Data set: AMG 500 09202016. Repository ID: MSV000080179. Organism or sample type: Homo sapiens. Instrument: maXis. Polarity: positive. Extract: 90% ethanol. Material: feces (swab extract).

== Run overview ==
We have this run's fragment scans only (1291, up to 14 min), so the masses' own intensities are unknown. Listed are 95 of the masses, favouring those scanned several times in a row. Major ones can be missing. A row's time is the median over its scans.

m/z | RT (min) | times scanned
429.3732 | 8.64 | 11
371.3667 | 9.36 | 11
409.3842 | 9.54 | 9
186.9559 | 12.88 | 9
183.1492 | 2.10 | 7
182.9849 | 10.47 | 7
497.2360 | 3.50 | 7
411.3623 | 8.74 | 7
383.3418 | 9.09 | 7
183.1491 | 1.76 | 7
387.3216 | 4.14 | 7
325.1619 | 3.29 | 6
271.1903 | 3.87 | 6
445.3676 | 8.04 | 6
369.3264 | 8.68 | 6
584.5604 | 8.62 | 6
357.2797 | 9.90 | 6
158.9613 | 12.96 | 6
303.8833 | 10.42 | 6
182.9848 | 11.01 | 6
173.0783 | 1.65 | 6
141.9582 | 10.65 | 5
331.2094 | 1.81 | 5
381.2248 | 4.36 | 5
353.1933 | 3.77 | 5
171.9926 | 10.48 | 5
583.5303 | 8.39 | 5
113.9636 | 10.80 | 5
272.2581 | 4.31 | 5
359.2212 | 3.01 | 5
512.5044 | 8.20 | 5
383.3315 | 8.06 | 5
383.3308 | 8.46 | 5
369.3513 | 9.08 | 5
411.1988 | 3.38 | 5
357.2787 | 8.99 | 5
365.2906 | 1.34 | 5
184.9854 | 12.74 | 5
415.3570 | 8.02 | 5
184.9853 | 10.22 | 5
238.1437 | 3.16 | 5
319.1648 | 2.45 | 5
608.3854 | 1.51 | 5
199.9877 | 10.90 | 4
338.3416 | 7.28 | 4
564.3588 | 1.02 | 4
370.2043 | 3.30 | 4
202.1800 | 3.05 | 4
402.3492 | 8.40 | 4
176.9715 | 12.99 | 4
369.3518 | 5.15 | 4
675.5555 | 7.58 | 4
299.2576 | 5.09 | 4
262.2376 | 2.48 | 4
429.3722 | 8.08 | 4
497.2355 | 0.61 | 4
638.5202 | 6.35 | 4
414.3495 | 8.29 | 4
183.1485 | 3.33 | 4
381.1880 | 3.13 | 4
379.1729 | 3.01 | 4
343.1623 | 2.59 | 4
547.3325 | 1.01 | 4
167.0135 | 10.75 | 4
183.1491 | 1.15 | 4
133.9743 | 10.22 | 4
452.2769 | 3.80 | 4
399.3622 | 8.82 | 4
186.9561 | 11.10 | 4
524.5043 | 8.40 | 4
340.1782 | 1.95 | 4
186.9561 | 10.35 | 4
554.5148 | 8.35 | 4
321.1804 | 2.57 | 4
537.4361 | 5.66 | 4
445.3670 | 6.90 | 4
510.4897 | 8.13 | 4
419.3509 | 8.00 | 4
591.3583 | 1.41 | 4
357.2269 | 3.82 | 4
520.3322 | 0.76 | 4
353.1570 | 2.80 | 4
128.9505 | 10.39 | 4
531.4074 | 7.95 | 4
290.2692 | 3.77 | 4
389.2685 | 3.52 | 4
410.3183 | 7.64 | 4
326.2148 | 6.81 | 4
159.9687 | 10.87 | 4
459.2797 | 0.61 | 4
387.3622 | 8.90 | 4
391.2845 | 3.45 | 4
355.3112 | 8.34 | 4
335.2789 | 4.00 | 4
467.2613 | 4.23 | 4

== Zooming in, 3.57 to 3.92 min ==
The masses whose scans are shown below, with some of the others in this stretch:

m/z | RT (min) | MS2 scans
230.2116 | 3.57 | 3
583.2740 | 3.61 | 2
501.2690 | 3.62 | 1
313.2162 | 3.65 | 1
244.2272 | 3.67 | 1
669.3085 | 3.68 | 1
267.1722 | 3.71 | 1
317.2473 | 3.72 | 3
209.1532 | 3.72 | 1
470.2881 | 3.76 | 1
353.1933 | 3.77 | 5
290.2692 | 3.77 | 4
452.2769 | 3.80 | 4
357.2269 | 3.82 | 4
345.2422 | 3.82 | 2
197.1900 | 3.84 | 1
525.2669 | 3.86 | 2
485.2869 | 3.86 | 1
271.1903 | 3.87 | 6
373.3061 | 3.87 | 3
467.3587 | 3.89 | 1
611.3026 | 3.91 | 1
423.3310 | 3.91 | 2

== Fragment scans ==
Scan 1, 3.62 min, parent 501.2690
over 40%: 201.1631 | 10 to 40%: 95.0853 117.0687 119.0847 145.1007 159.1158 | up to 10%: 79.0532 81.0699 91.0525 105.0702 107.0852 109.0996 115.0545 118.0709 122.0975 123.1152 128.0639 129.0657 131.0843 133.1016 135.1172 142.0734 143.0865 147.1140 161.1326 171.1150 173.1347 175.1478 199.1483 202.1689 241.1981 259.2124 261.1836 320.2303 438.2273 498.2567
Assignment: C25H41O10+; most likely C25H40O10 as [M+H]+. No structure assigned. Confidence 0.80.
Peak assignments: 201.1631 = C15H21+; 145.1007 = C11H13+; 143.0865 = C11H11+; 135.1172 = C10H15+; 133.1016 = C10H13+; 119.0847 = C9H11+; 107.0852 = C8H11+; 105.0702 = C8H9+; 95.0853 = C7H11+; 81.0699 = C6H9+

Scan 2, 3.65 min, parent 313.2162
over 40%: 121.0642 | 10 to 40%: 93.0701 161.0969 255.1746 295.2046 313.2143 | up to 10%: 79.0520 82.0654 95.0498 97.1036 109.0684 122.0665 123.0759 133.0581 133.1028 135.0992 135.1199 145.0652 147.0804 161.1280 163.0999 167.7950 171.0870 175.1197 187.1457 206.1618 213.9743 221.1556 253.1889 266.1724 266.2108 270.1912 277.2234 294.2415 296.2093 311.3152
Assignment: C21H29O2+; most likely C21H28O2 as [M+H]+. No structure assigned. Confidence 0.73.
Candidates for C21H28O2 [M+H]+, with the chance of each: Delta(1)-progesterone, CC(=O)C1CCC2C3CCC4=CC(=O)C=CC4(C)C3CCC12C: 0.33; 18-hydroxypregna-1,4,20-trien-3-one, C=CC1CCC2C3CCC4=CC(=O)C=CC4(C)C3CCC12CO: 0.07; CC12C=CC(=O)C=C1CCC1C2CCC2(C)C(=CCO)CCC12 (in silico): 0.04; none of these: 0.56
Peak assignments: 313.2143 = C21H29O2+ (precursor); 295.2046 = C21H27O+ (H2O lost); 255.1746 = C18H23O+ (C3H6O lost); 161.0969 = C11H13O+; 147.0804 = C10H11O+; 145.0652 = C10H9O+; 121.0642 = C8H9O+; 95.0498 = C6H7O+; 93.0701 = C7H9+

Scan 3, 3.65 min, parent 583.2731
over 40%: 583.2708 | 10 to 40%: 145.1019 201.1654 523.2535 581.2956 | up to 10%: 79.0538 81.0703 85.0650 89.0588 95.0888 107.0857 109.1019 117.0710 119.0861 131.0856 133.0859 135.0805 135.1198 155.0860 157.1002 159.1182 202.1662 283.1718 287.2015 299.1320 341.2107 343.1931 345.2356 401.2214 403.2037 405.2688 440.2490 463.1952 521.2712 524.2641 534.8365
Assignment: Best ion formula, uncertain: C27H44NaO12+. A better scan would help confirm this. Confidence 0.75.
Peak assignments: 583.2708 = C27H44NaO12+ (precursor); 524.2641 = C27H40O10+•; 521.2712 = C26H42NaO9+ (CH2O3 lost); 287.2015 = C19H27O2+; 155.0860 = C12H11+; 145.1019 = C11H13+; 135.0805 = C9H11O+; 133.0859 = C6H13O3+; 131.0856 = C10H11+; 119.0861 = C9H11+; 109.1019 = C8H13+; 107.0857 = C8H11+; 89.0588 = C4H9O2+; 85.0650 = C5H9O+; 81.0703 = C6H9+; 79.0538 = C6H7+

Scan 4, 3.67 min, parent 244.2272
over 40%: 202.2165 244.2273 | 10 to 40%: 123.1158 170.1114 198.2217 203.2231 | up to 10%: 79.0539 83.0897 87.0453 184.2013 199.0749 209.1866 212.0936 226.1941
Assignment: Best ion formula, uncertain: C14H30NO2+. A better scan would help confirm this. Confidence 0.73.
Candidates for C14H29NO2 [M+H]+, with the chance of each: N-lauroylethanolamine, CCCCCCCCCCCC(=O)NCCO: 0.28; none of these: 0.72
Peak assignments: 244.2273 = C14H30NO2+ (precursor); 202.2165 = C12H28NO+ (C2H2O lost); 198.2217 = C13H28N+ (CH2O2 lost); 79.0539 = C6H7+

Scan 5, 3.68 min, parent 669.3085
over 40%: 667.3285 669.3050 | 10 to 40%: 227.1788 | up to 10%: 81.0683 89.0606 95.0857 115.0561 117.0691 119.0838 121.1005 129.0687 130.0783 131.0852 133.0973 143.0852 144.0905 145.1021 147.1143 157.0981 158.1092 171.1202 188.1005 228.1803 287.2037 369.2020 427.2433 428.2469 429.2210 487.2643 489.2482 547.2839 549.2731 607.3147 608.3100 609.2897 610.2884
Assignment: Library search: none. No confident formula. Precursor loses C2H4O2 to 609.2897. Small ions: 143.0852 C11H11+, 133.0973 C5H13N2O2+, 131.0852 C10H11+, 121.1005 C9H13+, 95.0857 C7H11+.

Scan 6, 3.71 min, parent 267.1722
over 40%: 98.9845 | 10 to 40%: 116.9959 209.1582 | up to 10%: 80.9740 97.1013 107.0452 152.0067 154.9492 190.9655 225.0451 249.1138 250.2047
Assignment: C12H28O4P+; most likely C12H27O4P as [M+H]+. No structure assigned. A better scan would help confirm this. Confidence 0.82.
Candidates for C12H27O4P [M+H]+, with the chance of each: Tributyl phosphate, CCCCOP(=O)(OCCCC)OCCCC: 0.08; Triisobutyl phosphate, CC(C)COP(=O)(OCC(C)C)OCC(C)C: 0.04; none of these: 0.88
Peak assignments: 98.9845 = H4O4P+; 97.1013 = C7H13+; 80.9740 = H2O3P+

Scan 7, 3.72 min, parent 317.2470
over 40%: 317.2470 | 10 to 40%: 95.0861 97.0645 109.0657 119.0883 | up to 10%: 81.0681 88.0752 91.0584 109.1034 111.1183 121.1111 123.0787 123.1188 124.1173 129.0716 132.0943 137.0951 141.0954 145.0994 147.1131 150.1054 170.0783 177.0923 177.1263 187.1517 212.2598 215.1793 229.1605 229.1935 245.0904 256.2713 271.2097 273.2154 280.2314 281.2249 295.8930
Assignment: Ion formula C21H33O2+; adduct and structure open.

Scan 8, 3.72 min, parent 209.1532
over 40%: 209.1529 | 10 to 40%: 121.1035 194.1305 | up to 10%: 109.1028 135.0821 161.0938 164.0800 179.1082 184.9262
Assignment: Best ion formula, uncertain: C13H21O2+.

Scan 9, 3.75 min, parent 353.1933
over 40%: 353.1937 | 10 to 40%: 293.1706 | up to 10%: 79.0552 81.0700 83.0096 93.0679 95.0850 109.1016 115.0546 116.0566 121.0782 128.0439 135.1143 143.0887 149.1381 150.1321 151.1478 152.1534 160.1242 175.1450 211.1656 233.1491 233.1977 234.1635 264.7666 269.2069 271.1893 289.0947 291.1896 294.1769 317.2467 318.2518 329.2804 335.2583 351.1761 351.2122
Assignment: Best ion formula, uncertain: C17H30NaO6+. A better scan would help confirm this.

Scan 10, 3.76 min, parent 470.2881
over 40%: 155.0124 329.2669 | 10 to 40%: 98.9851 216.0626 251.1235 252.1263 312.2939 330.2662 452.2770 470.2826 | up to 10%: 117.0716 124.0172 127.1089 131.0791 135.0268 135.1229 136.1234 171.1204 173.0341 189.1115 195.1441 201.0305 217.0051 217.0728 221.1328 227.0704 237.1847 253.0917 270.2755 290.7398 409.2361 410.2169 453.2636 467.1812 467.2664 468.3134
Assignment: Ion formula C21H45NO8P+; adduct and structure open. Confidence 0.93. Class: Glycerophospholipids.
Candidates for C21H44NO8P [M+H]+, with the chance of each: CCCCCCCCCCCCCCCC(=O)OCC(COP(=O)(O)OCCN)OO: 0.10; CCCCCCCCCC(=O)OC(COC(O)CCCCC)COP(=O)(O)OCCN: 0.07; none of these: 0.83
Peak assignments: 470.2826 = C21H45NO8P+ (precursor); 452.2770 = C21H43NO7P+ (H2O lost); 409.2361 = C19H38O7P+ (C2H7NO lost); 237.1847 = C15H25O2+; 221.1328 = C17H17+; 216.0626 = C5H15NO6P+; 201.0305 = C8H10O4P+; 189.1115 = C9H17O4+; 98.9851 = H4O4P+

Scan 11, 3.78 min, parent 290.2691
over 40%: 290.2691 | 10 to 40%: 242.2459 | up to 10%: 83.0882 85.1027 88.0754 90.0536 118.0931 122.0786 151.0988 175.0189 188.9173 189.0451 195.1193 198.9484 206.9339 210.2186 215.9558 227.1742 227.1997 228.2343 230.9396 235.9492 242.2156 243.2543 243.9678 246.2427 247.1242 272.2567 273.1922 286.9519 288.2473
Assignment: Best ion formula, uncertain: C16H36NO3+.

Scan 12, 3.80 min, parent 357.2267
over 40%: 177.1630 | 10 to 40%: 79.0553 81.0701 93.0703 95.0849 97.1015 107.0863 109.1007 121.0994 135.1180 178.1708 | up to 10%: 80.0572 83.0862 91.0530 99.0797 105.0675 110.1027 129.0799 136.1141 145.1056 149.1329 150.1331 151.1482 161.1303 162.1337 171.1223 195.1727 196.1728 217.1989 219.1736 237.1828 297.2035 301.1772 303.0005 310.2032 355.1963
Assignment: C19H33O6+; most likely C19H32O6 as [M+H]+. No structure assigned. Confidence 0.94.
Peak assignments: 177.1630 = C13H21+; 151.1482 = C11H19+; 149.1329 = C11H17+; 109.1007 = C8H13+; 107.0863 = C8H11+; 99.0797 = C6H11O+; 97.1015 = C7H13+; 95.0849 = C7H11+; 93.0703 = C7H9+; 83.0862 = C6H11+; 81.0701 = C6H9+

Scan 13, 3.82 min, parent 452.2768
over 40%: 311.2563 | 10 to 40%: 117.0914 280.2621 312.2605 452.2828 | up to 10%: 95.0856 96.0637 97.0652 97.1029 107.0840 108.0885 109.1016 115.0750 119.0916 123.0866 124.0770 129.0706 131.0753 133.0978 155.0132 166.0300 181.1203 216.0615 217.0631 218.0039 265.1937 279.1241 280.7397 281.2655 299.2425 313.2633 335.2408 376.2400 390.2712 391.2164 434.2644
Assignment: lysophosphatidylethanolamine; LPE 16:1; C21H42NO7P; [M+H]+. Double-bond position and branching are not determined.
Peak assignments: 129.0706 = C10H9+; 117.0914 = C6H13O2+; 95.0856 = C7H11+

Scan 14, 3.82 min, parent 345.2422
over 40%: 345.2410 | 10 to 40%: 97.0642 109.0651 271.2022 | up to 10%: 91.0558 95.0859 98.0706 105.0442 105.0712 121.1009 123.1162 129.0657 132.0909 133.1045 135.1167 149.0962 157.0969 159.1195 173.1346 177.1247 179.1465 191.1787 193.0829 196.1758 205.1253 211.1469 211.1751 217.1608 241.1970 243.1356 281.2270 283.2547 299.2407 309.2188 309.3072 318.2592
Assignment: Ion formula C22H33O3+; adduct and structure open. Confidence 1.00.
Candidates for C22H32O3 [M+H]+, with the chance of each: Testosterone propionate, CCC(=O)OC1CCC2C3CCC4=CC(=O)CCC4(C)C3CCC12C: 0.38; 3-oxo-23,24-bisnor-4-cholenoate, CC(C(=O)O)C1CCC2C3CCC4=CC(=O)CCC4(C)C3CCC12C: 0.09; CC(=O)C1(O)C(C)CC2C3CCC4=CC(=O)CCC4(C)C3CCC21C: 0.05; none of these: 0.48
Peak assignments: 345.2410 = C22H33O3+ (precursor); 281.2270 = C21H29+ (CH2O2 + H2O lost); 191.1787 = C14H23+; 149.0962 = C10H13O+; 135.1167 = C10H15+; 123.1162 = C9H15+; 121.1009 = C9H13+; 109.0651 = C7H9O+; 97.0642 = C6H9O+; 95.0859 = C7H11+

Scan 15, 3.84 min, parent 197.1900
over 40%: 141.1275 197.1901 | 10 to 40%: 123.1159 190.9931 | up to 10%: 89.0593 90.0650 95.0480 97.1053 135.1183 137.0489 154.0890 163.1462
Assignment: Best ion formula, uncertain: C13H25O+. Confidence 0.87.
Candidates for C13H24O [M+H]+, with the chance of each: 3-ethenyl-2,3,7-trimethyloct-6-en-2-ol, C=CC(C)(CCC=C(C)C)C(C)(C)O: 0.19; 6-methyl-2-(2-methylpropyl)-3-prop-1-en-2-yloxane, C=C(C)C1CCC(C)OC1CC(C)C: 0.08; Tridec-12-en-2-one, C=CCCCCCCCCCC(C)=O: 0.06; none of these: 0.67
Peak assignments: 197.1901 = C13H25O+ (precursor); 141.1275 = C9H17O+ (C4H8 lost); 123.1159 = C9H15+ (C4H10O lost)

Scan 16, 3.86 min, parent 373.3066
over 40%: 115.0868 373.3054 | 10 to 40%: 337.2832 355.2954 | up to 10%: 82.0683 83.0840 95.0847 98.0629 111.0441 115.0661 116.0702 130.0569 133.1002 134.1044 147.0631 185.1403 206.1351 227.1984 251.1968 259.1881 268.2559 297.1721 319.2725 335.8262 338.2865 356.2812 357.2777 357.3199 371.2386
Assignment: C20H41N2O4+; most likely C20H40N2O4 as [M+H]+. No structure assigned. A better scan would help confirm this. Confidence 0.85.
Peak assignments: 373.3054 = C20H41N2O4+ (precursor); 356.2812 = C20H38NO4+ (NH3 lost); 355.2954 = C20H39N2O3+ (H2O lost); 116.0702 = C5H10NO2+; 115.0868 = C5H11N2O+

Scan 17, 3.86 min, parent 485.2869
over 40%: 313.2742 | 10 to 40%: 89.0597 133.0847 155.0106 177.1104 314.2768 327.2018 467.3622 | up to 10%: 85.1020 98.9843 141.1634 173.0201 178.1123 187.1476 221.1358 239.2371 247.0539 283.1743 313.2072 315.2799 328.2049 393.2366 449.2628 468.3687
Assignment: Likely the lipid LPG 16:0 (C22H45O9P, [M+H]+). Confidence 0.75.
Peak assignments: 313.2742 = C19H37O3+; 239.2371 = C16H31O+; 155.0106 = C3H8O5P+; 141.1634 = C10H21+; 98.9843 = H4O4P+; 89.0597 = C4H9O2+

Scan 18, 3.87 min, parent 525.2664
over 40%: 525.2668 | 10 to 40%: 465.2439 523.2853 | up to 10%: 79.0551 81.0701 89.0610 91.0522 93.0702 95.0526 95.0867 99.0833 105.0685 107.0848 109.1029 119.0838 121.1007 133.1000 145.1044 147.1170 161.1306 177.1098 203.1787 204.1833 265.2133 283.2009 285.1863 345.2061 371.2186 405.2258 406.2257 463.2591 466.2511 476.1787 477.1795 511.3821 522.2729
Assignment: Best ion formula, uncertain: C25H42NaO10+. A better scan would help confirm this. Confidence 0.81.
Peak assignments: 525.2668 = C25H42NaO10+ (precursor); 465.2439 = C23H38NaO8+ (C2H4O2 lost); 371.2186 = C21H32NaO4+; 265.2133 = C15H30NaO2+; 203.1787 = C15H23+; 147.1170 = C11H15+; 121.1007 = C9H13+; 107.0848 = C8H11+; 93.0702 = C7H9+; 81.0701 = C6H9+; 79.0551 = C6H7+

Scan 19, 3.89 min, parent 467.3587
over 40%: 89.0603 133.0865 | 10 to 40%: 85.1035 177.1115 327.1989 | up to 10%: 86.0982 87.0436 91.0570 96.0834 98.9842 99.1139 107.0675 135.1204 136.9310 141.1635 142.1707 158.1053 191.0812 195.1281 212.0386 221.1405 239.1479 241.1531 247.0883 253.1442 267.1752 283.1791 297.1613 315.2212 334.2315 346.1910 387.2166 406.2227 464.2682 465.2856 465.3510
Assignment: Best ion formula, uncertain: C24H51O8+. A better scan would help confirm this. Confidence 0.77.
Candidates for C24H50O8 [M+H]+, with the chance of each: CCCCCCCCCCOCCOCCOCCOCCOCCOCCOCCO: 0.22; OCCOCCOCCOCCCCCCCCCCCCOCCOCCOCCO: 0.10; CCCCCCCCCCC(O)COCCOCCOCCOCCOCCOCCO: 0.04; none of these: 0.64
Peak assignments: 177.1115 = C8H17O4+; 141.1635 = C10H21+; 133.0865 = C6H13O3+; 89.0603 = C4H9O2+; 87.0436 = C4H7O2+

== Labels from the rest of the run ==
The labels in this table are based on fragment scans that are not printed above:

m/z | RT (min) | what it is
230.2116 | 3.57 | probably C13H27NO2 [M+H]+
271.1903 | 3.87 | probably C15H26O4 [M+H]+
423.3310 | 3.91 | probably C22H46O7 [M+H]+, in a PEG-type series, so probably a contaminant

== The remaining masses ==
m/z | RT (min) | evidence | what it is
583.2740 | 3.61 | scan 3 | tentatively C27H44NaO12+
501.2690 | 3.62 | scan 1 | probably C25H40O10 [M+H]+
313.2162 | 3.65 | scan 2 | probably C21H28O2 [M+H]+
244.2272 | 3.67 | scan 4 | tentatively C14H30NO2+
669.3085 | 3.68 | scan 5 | no label
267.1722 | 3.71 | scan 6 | probably C12H27O4P [M+H]+
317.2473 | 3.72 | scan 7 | probably C21H33O2+
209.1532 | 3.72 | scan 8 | tentatively C13H21O2+
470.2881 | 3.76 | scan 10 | C21H45NO8P+
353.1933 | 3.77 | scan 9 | tentatively C17H30NaO6+
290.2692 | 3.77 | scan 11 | tentatively C16H36NO3+
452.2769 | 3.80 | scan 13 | LPE 16:1, C21H42NO7P [M+H]+
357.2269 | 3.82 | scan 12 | probably C19H32O6 [M+H]+
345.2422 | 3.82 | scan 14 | C22H33O3+
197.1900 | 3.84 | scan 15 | tentatively C13H25O+
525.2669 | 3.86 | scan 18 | tentatively C25H42NaO10+
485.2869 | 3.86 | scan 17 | likely LPG 16:0, C22H45O9P [M+H]+
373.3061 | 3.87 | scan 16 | probably C20H40N2O4 [M+H]+
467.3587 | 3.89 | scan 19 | tentatively C24H51O8+, in a PEG-type series, so probably a contaminant
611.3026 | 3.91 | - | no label